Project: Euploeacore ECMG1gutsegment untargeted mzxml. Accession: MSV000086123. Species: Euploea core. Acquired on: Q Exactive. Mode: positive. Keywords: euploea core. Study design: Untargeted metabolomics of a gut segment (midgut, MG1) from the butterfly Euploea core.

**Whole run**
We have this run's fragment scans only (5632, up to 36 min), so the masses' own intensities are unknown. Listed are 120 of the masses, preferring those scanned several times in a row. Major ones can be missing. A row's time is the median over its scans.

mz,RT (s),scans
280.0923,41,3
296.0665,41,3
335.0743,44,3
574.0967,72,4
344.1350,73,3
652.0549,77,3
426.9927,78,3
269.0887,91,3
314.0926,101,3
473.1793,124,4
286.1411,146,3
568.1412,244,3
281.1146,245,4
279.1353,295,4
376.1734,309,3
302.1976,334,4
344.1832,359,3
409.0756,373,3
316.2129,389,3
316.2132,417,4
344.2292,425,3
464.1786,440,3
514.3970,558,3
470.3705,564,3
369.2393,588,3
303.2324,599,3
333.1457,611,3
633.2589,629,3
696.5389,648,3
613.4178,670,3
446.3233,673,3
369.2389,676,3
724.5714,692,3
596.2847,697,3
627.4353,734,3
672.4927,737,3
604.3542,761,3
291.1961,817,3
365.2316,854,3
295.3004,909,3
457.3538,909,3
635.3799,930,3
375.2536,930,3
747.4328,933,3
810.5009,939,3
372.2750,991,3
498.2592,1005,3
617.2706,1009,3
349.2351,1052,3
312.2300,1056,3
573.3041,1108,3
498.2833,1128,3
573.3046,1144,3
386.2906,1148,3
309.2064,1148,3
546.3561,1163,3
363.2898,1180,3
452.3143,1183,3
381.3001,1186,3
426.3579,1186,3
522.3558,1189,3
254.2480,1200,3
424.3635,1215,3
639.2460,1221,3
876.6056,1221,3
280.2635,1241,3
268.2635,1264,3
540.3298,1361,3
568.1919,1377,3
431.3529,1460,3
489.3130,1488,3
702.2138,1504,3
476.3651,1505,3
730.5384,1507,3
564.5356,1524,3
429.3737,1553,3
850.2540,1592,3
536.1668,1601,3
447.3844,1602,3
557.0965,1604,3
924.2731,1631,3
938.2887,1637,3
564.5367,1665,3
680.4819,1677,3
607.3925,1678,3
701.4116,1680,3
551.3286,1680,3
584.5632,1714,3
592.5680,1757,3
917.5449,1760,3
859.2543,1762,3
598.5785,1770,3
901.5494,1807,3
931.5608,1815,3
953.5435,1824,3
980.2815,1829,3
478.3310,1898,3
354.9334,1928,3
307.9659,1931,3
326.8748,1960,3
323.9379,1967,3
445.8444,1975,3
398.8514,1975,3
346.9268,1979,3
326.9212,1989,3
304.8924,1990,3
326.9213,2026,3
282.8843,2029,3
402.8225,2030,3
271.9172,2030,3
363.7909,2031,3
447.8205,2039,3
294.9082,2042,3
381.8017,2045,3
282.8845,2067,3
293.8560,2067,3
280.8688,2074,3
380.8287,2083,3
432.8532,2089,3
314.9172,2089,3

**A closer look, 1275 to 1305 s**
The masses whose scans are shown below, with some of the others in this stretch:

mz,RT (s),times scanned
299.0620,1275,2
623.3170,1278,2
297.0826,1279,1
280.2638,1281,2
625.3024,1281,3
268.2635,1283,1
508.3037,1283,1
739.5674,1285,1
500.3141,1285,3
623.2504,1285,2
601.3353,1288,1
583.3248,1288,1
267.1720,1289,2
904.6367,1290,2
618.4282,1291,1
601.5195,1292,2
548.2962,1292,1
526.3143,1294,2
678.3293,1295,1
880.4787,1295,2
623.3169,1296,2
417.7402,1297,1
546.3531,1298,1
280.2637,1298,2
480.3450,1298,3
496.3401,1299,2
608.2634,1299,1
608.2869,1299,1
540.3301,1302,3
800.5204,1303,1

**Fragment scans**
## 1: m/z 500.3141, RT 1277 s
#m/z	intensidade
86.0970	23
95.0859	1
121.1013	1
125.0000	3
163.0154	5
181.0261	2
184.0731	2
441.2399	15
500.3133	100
Tentatively the lipid LPC 18:3 (C26H48NO7P, [M+H-H2O]+). Estimated probability 0.65.
Peaks:
- m/z 86.0970 C5H12N+
- m/z 95.0859 C7H11+
- m/z 121.1013 C9H13+
- m/z 125.0000 C2H6O4P+
- m/z 163.0154 C5H8O4P+
- m/z 181.0261 C5H10O5P+
- m/z 184.0731 C5H15NO4P+
- m/z 441.2399 C23H38O6P+
- m/z 500.3133 C26H47NO6P+ (precursor)

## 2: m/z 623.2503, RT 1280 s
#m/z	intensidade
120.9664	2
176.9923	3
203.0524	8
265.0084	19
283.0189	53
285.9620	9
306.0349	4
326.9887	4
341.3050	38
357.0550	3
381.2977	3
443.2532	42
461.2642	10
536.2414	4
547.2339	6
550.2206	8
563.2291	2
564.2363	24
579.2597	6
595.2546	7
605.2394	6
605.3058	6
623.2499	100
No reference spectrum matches. Formula: undetermined. Mass differences fit H2O to 605.2394, CO to 595.2546, CO2 to 579.2597.

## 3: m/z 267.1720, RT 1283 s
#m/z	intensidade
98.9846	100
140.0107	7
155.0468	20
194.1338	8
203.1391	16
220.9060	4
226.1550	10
[M+H]+ of C12H27O4P; a weak lead is Tributyl phosphate, CCCCOP(=O)(OCCCC)OCCCC or something close to it. Estimated probability 0.67.
Ranked candidates for C12H27O4P [M+H]+:
- Tributyl phosphate, CCCCOP(=O)(OCCCC)OCCCC (0.29)
- Triisobutyl phosphate, CC(C)COP(=O)(OCC(C)C)OCC(C)C (0.09)
- none of these (0.62)
Peaks:
- m/z 98.9846 H4O4P+
- m/z 155.0468 C4H12O4P+

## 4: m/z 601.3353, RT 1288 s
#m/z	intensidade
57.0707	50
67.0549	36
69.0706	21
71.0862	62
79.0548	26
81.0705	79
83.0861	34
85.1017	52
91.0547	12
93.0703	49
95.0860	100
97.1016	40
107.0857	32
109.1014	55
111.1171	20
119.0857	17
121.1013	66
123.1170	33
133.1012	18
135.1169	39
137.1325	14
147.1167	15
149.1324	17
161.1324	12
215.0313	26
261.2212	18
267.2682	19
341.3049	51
Tentatively the lipid LPI 18:0 (C27H53O12P, [M+H]+). This scan alone may not settle the call. Estimated probability 0.63.
Peaks:
- m/z 57.0707 C4H9+
- m/z 67.0549 C5H7+
- m/z 69.0706 C5H9+
- m/z 71.0862 C5H11+
- m/z 79.0548 C6H7+
- m/z 81.0705 C6H9+
- m/z 83.0861 C6H11+
- m/z 85.1017 C6H13+
- m/z 91.0547 C7H7+
- m/z 93.0703 C7H9+
- m/z 95.0860 C7H11+
- m/z 97.1016 C7H13+
- m/z 107.0857 C8H11+
- m/z 109.1014 C8H13+
- m/z 111.1171 C8H15+
- m/z 119.0857 C9H11+
- m/z 121.1013 C9H13+
- m/z 123.1170 C9H15+
- m/z 133.1012 C10H13+
- m/z 135.1169 C10H15+
- m/z 137.1325 C10H17+
- m/z 147.1167 C11H15+
- m/z 149.1324 C11H17+
- m/z 161.1324 C12H17+
- m/z 215.0313 C5H12O7P+
- m/z 261.2212 C18H29O+
- m/z 267.2682 C18H35O+
- m/z 341.3049 C21H41O3+

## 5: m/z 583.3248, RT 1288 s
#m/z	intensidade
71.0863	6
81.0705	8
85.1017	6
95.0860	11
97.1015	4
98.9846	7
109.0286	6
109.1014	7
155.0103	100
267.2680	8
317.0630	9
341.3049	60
Tentatively the lipid LPI 18:0 (C27H53O12P, [M+H-H2O]+). Estimated probability 0.59.
Peaks:
- m/z 71.0863 C5H11+
- m/z 81.0705 C6H9+
- m/z 85.1017 C6H13+
- m/z 95.0860 C7H11+
- m/z 97.1015 C7H13+
- m/z 98.9846 H4O4P+
- m/z 109.0286 C6H5O2+
- m/z 109.1014 C8H13+
- m/z 155.0103 C3H8O5P+
- m/z 267.2680 C18H35O+
- m/z 317.0630 C9H18O10P+
- m/z 341.3049 C21H41O3+

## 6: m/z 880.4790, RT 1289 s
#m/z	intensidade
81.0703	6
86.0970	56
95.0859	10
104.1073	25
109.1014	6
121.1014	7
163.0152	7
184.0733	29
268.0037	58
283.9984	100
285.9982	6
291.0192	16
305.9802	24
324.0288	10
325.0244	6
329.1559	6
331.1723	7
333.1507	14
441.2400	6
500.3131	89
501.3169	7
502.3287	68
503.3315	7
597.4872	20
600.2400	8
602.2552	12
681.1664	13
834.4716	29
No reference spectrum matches. Formula: undetermined. Mass differences fit CH2O2 to 834.4716. By mass alone: 121.1014 C9H13+, 109.1014 C8H13+, 104.1073 C5H14NO+, 95.0859 C7H11+, 86.0970 C5H12N+, 81.0703 C6H9+.

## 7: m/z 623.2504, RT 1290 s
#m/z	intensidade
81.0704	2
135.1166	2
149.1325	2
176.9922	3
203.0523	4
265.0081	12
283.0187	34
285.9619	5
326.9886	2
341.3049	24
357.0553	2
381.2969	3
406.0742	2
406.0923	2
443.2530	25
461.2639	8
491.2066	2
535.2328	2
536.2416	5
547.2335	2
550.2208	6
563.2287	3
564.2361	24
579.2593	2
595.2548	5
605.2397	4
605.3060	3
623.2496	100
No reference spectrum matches. Formula: undetermined. Mass differences fit H2O to 605.2397, CO to 595.2548. By mass alone: 149.1325 C11H17+, 135.1166 C10H15+.

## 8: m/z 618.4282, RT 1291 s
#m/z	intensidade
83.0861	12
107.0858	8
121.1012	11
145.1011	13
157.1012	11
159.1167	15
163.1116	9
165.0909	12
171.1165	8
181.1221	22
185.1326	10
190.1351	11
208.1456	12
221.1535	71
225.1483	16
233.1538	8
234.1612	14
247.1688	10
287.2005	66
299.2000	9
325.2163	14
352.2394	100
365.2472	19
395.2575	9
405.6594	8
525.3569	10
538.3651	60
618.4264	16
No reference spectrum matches. Ranked ion formulas (unconfirmed): C36H61NO5P+, score 0.25. By mass alone: 171.1165 C13H15+, 159.1167 C12H15+, 157.1012 C12H13+, 145.1011 C11H13+, 121.1012 C9H13+, 107.0858 C8H11+, 83.0861 C6H11+.

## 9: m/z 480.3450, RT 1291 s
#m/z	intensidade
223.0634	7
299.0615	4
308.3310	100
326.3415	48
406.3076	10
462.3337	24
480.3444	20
Likely the lipid LPE O-19:1 (C24H50NO6P, [M+H]+). Estimated probability 0.86.
Peaks:
- m/z 308.3310 C21H42N+
- m/z 326.3415 C21H44NO+
- m/z 406.3076 C21H45NO4P+
- m/z 462.3337 C24H49NO5P+
- m/z 480.3444 C24H51NO6P+ (precursor)

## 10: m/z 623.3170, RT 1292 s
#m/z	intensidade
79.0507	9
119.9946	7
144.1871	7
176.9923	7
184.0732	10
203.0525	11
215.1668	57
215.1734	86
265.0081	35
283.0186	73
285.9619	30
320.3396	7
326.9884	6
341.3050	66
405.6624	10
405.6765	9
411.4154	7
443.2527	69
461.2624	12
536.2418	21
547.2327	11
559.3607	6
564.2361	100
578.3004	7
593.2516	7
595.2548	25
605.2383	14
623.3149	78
Best ion formula, uncertain: C27H53NaO12P+.

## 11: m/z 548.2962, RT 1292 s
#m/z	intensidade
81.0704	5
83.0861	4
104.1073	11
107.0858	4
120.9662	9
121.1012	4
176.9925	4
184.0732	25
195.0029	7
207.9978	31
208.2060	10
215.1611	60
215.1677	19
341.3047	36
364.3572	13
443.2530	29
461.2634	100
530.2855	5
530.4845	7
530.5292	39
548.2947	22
Tentatively the lipid LPS 18:0 (C24H48NO9P, [M+Na]+). Estimated probability 0.52.
Peaks:
- m/z 81.0704 C6H9+
- m/z 83.0861 C6H11+
- m/z 104.1073 C5H14NO+
- m/z 107.0858 C8H11+
- m/z 121.1012 C9H13+
- m/z 176.9925 C3H7NaO5P+
- m/z 195.0029 C3H9NaO6P+
- m/z 207.9978 C3H8NNaO6P+
- m/z 208.2060 C14H26N+
- m/z 215.1677 C15H21N+•
- m/z 341.3047 C21H41O3+
- m/z 364.3572 C22H47NNaO+
- m/z 443.2530 C21H41NaO6P+
- m/z 461.2634 C21H43NaO7P+
- m/z 530.2855 C24H46NNaO8P+
- m/z 548.2947 C24H48NNaO9P+ (precursor)

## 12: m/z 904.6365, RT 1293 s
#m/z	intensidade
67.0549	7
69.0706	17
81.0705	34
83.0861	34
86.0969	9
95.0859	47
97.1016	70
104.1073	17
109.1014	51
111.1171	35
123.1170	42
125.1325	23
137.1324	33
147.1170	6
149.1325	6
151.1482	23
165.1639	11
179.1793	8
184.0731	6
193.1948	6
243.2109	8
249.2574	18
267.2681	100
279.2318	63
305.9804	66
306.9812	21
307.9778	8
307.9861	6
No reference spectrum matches. Formula: undetermined. By mass alone: 165.1639 C12H21+, 151.1482 C11H19+, 149.1325 C11H17+, 147.1170 C11H15+, 137.1324 C10H17+, 125.1325 C9H17+, 123.1170 C9H15+, 111.1171 C8H15+, 109.1014 C8H13+, 104.1073 C5H14NO+, 97.1016 C7H13+, 95.0859 C7H11+, 86.0969 C5H12N+, 83.0861 C6H11+, 81.0705 C6H9+, 69.0706 C5H9+, 67.0549 C5H7+.

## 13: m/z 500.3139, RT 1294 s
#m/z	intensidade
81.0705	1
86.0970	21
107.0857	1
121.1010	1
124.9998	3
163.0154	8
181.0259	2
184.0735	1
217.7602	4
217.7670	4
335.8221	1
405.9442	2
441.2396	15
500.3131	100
Tentatively the lipid LPC 18:3 (C26H48NO7P, [M+H-H2O]+). Estimated probability 0.63.
Peaks:
- m/z 81.0705 C6H9+
- m/z 86.0970 C5H12N+
- m/z 107.0857 C8H11+
- m/z 121.1010 C9H13+
- m/z 124.9998 C2H6O4P+
- m/z 163.0154 C5H8O4P+
- m/z 181.0259 C5H10O5P+
- m/z 184.0735 C5H15NO4P+
- m/z 441.2396 C23H38O6P+
- m/z 500.3131 C26H47NO6P+ (precursor)

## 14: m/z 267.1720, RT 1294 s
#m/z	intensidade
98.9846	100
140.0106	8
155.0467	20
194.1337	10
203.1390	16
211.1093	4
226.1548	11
[M+H]+ of C12H27O4P; a weak lead is Tributyl phosphate, CCCCOP(=O)(OCCCC)OCCCC or something close to it. Estimated probability 0.67. Class: Organic phosphoric acids and derivatives.
Ranked candidates for C12H27O4P [M+H]+:
- Tributyl phosphate, CCCCOP(=O)(OCCCC)OCCCC (0.29)
- Triisobutyl phosphate, CC(C)COP(=O)(OCC(C)C)OCC(C)C (0.09)
- none of these (0.62)
Peaks:
- m/z 98.9846 H4O4P+
- m/z 155.0467 C4H12O4P+
- m/z 211.1093 C8H20O4P+

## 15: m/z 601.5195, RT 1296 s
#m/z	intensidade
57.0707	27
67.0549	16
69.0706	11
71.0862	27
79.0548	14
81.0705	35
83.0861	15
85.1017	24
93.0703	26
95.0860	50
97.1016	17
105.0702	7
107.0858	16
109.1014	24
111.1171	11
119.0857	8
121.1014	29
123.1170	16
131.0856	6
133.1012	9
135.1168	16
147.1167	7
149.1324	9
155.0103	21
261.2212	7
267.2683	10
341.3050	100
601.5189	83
Best ion formula, uncertain: C39H69O4+.
Peaks:
- m/z 57.0707 C4H9+
- m/z 67.0549 C5H7+
- m/z 69.0706 C5H9+
- m/z 71.0862 C5H11+
- m/z 79.0548 C6H7+
- m/z 81.0705 C6H9+
- m/z 83.0861 C6H11+
- m/z 85.1017 C6H13+
- m/z 93.0703 C7H9+
- m/z 95.0860 C7H11+
- m/z 97.1016 C7H13+
- m/z 105.0702 C8H9+
- m/z 107.0858 C8H11+
- m/z 109.1014 C8H13+
- m/z 111.1171 C8H15+
- m/z 119.0857 C9H11+
- m/z 121.1014 C9H13+
- m/z 123.1170 C9H15+
- m/z 131.0856 C10H11+
- m/z 133.1012 C10H13+
- m/z 135.1168 C10H15+
- m/z 147.1167 C11H15+
- m/z 149.1324 C11H17+
- m/z 261.2212 C18H29O+
- m/z 267.2683 C18H35O+
- m/z 341.3050 C21H41O3+
- m/z 601.5189 C39H69O4+ (precursor)

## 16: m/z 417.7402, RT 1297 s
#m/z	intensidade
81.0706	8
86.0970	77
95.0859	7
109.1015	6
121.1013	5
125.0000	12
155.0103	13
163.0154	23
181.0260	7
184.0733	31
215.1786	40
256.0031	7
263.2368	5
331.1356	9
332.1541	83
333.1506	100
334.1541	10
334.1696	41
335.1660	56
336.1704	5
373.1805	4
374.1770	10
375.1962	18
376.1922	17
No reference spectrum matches. Formula: undetermined. By mass alone: 109.1015 C8H13+, 95.0859 C7H11+, 86.0970 C5H12N+, 81.0706 C6H9+.

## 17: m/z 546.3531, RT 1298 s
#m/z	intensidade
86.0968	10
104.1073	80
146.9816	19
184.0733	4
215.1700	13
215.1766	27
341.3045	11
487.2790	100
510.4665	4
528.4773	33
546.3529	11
Tentatively the lipid LPC 18:0 (C26H54NO7P, [M+Na]+). Estimated probability 0.59.
Peaks:
- m/z 86.0968 C5H12N+
- m/z 104.1073 C5H14NO+
- m/z 146.9816 C2H5NaO4P+
- m/z 341.3045 C21H41O3+
- m/z 487.2790 C23H45NaO7P+
- m/z 546.3529 C26H54NNaO7P+ (precursor)

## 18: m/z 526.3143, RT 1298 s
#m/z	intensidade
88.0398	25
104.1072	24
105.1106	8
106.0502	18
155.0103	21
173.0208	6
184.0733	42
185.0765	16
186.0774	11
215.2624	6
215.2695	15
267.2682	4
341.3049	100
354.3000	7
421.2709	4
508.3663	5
Tentatively the lipid LPS 18:0 (C24H48NO9P, [M+H]+). Estimated probability 0.89.
Peaks:
- m/z 88.0398 C3H6NO2+
- m/z 104.1072 C5H14NO+
- m/z 106.0502 C3H8NO3+
- m/z 155.0103 C3H8O5P+
- m/z 173.0208 C3H10O6P+
- m/z 184.0733 C5H15NO4P+
- m/z 267.2682 C18H35O+
- m/z 341.3049 C21H41O3+
- m/z 354.3000 C21H40NO3+
- m/z 421.2709 C21H42O6P+

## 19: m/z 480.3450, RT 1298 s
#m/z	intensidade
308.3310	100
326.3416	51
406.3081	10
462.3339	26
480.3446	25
Likely the lipid LPE O-19:1 (C24H50NO6P, [M+H]+). Estimated probability 0.87.
Peaks:
- m/z 308.3310 C21H42N+
- m/z 326.3416 C21H44NO+
- m/z 406.3081 C21H45NO4P+
- m/z 462.3339 C24H49NO5P+
- m/z 480.3446 C24H51NO6P+ (precursor)

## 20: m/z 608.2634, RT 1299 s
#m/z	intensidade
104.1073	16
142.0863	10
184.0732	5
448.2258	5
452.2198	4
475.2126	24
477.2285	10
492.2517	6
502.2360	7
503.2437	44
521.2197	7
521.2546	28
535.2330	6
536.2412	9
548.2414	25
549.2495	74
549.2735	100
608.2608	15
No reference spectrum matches. Formula: undetermined. Mass differences fit C2H4O2 to 548.2414. By mass alone: 104.1073 C5H14NO+.

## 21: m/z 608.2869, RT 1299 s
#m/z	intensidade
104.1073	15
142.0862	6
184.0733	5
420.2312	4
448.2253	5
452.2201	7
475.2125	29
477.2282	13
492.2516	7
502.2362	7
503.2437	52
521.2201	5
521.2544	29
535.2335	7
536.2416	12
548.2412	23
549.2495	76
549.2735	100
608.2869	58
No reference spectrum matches. Ranked ion formulas (unconfirmed): C34H42NO9+, score 0.40. By mass alone: 104.1073 C5H14NO+.

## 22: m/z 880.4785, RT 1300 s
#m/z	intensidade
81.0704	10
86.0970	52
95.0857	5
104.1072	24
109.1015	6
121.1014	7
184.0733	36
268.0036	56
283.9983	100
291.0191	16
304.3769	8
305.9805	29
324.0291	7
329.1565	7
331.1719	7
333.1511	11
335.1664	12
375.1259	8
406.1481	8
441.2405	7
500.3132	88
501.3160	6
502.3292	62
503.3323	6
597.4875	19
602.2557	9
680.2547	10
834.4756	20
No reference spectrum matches. Formula: undetermined. Mass differences fit CH2O2 to 834.4756. By mass alone: 121.1014 C9H13+, 109.1015 C8H13+, 104.1072 C5H14NO+, 95.0857 C7H11+, 86.0970 C5H12N+, 81.0704 C6H9+.

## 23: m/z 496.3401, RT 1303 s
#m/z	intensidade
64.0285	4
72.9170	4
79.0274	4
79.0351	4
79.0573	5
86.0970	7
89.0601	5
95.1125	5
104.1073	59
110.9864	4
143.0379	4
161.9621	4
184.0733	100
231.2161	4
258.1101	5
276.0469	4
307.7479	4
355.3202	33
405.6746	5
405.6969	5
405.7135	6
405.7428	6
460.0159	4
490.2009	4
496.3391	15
Ion formula C24H51NO7P+; adduct and structure open. Estimated probability 1.00.
Peaks:
- m/z 86.0970 C5H12N+
- m/z 104.1073 C5H14NO+
- m/z 184.0733 C5H15NO4P+
- m/z 258.1101 C8H21NO6P+
- m/z 355.3202 C22H43O3+
- m/z 496.3391 C24H51NO7P+ (precursor)

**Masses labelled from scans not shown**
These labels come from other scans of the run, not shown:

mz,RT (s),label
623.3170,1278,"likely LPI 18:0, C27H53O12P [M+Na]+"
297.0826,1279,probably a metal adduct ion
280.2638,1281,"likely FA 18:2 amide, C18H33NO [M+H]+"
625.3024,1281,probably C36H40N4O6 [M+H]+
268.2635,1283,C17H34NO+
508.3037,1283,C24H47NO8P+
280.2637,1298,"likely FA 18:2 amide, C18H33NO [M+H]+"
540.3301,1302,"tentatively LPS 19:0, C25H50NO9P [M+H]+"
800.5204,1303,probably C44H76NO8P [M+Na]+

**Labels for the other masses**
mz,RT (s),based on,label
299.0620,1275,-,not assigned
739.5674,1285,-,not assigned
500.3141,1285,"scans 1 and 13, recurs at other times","tentatively LPC 18:3, C26H48NO7P [M+H-H2O]+ (perhaps background, or a peak's tail)"
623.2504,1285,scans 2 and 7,not assigned
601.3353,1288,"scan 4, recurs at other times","tentatively LPI 18:0, C27H53O12P [M+H]+ (perhaps background, or a peak's tail)"
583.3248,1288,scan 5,"tentatively LPI 18:0, C27H53O12P [M+H-H2O]+"
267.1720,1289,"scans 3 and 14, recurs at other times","tentatively Tributyl phosphate or an isomer, C12H27O4P [M+H]+, usually a lab contaminant (perhaps background, or a peak's tail)"
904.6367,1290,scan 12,not assigned
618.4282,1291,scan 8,not assigned
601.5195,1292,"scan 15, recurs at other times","tentatively C39H69O4+ (perhaps background, or a peak's tail)"
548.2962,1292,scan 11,"tentatively LPS 18:0, C24H48NO9P [M+Na]+"
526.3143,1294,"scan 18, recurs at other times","tentatively LPS 18:0, C24H48NO9P [M+H]+ (perhaps background, or a peak's tail)"
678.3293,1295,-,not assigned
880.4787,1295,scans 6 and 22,not assigned
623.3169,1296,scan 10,tentatively C27H53NaO12P+
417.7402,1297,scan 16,not assigned
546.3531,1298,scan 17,"tentatively LPC 18:0, C26H54NO7P [M+Na]+"
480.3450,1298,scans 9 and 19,"likely LPE O-19:1, C24H50NO6P [M+H]+"
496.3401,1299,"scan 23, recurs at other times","C24H51NO7P+ (perhaps background, or a peak's tail)"
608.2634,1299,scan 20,not assigned
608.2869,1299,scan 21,not assigned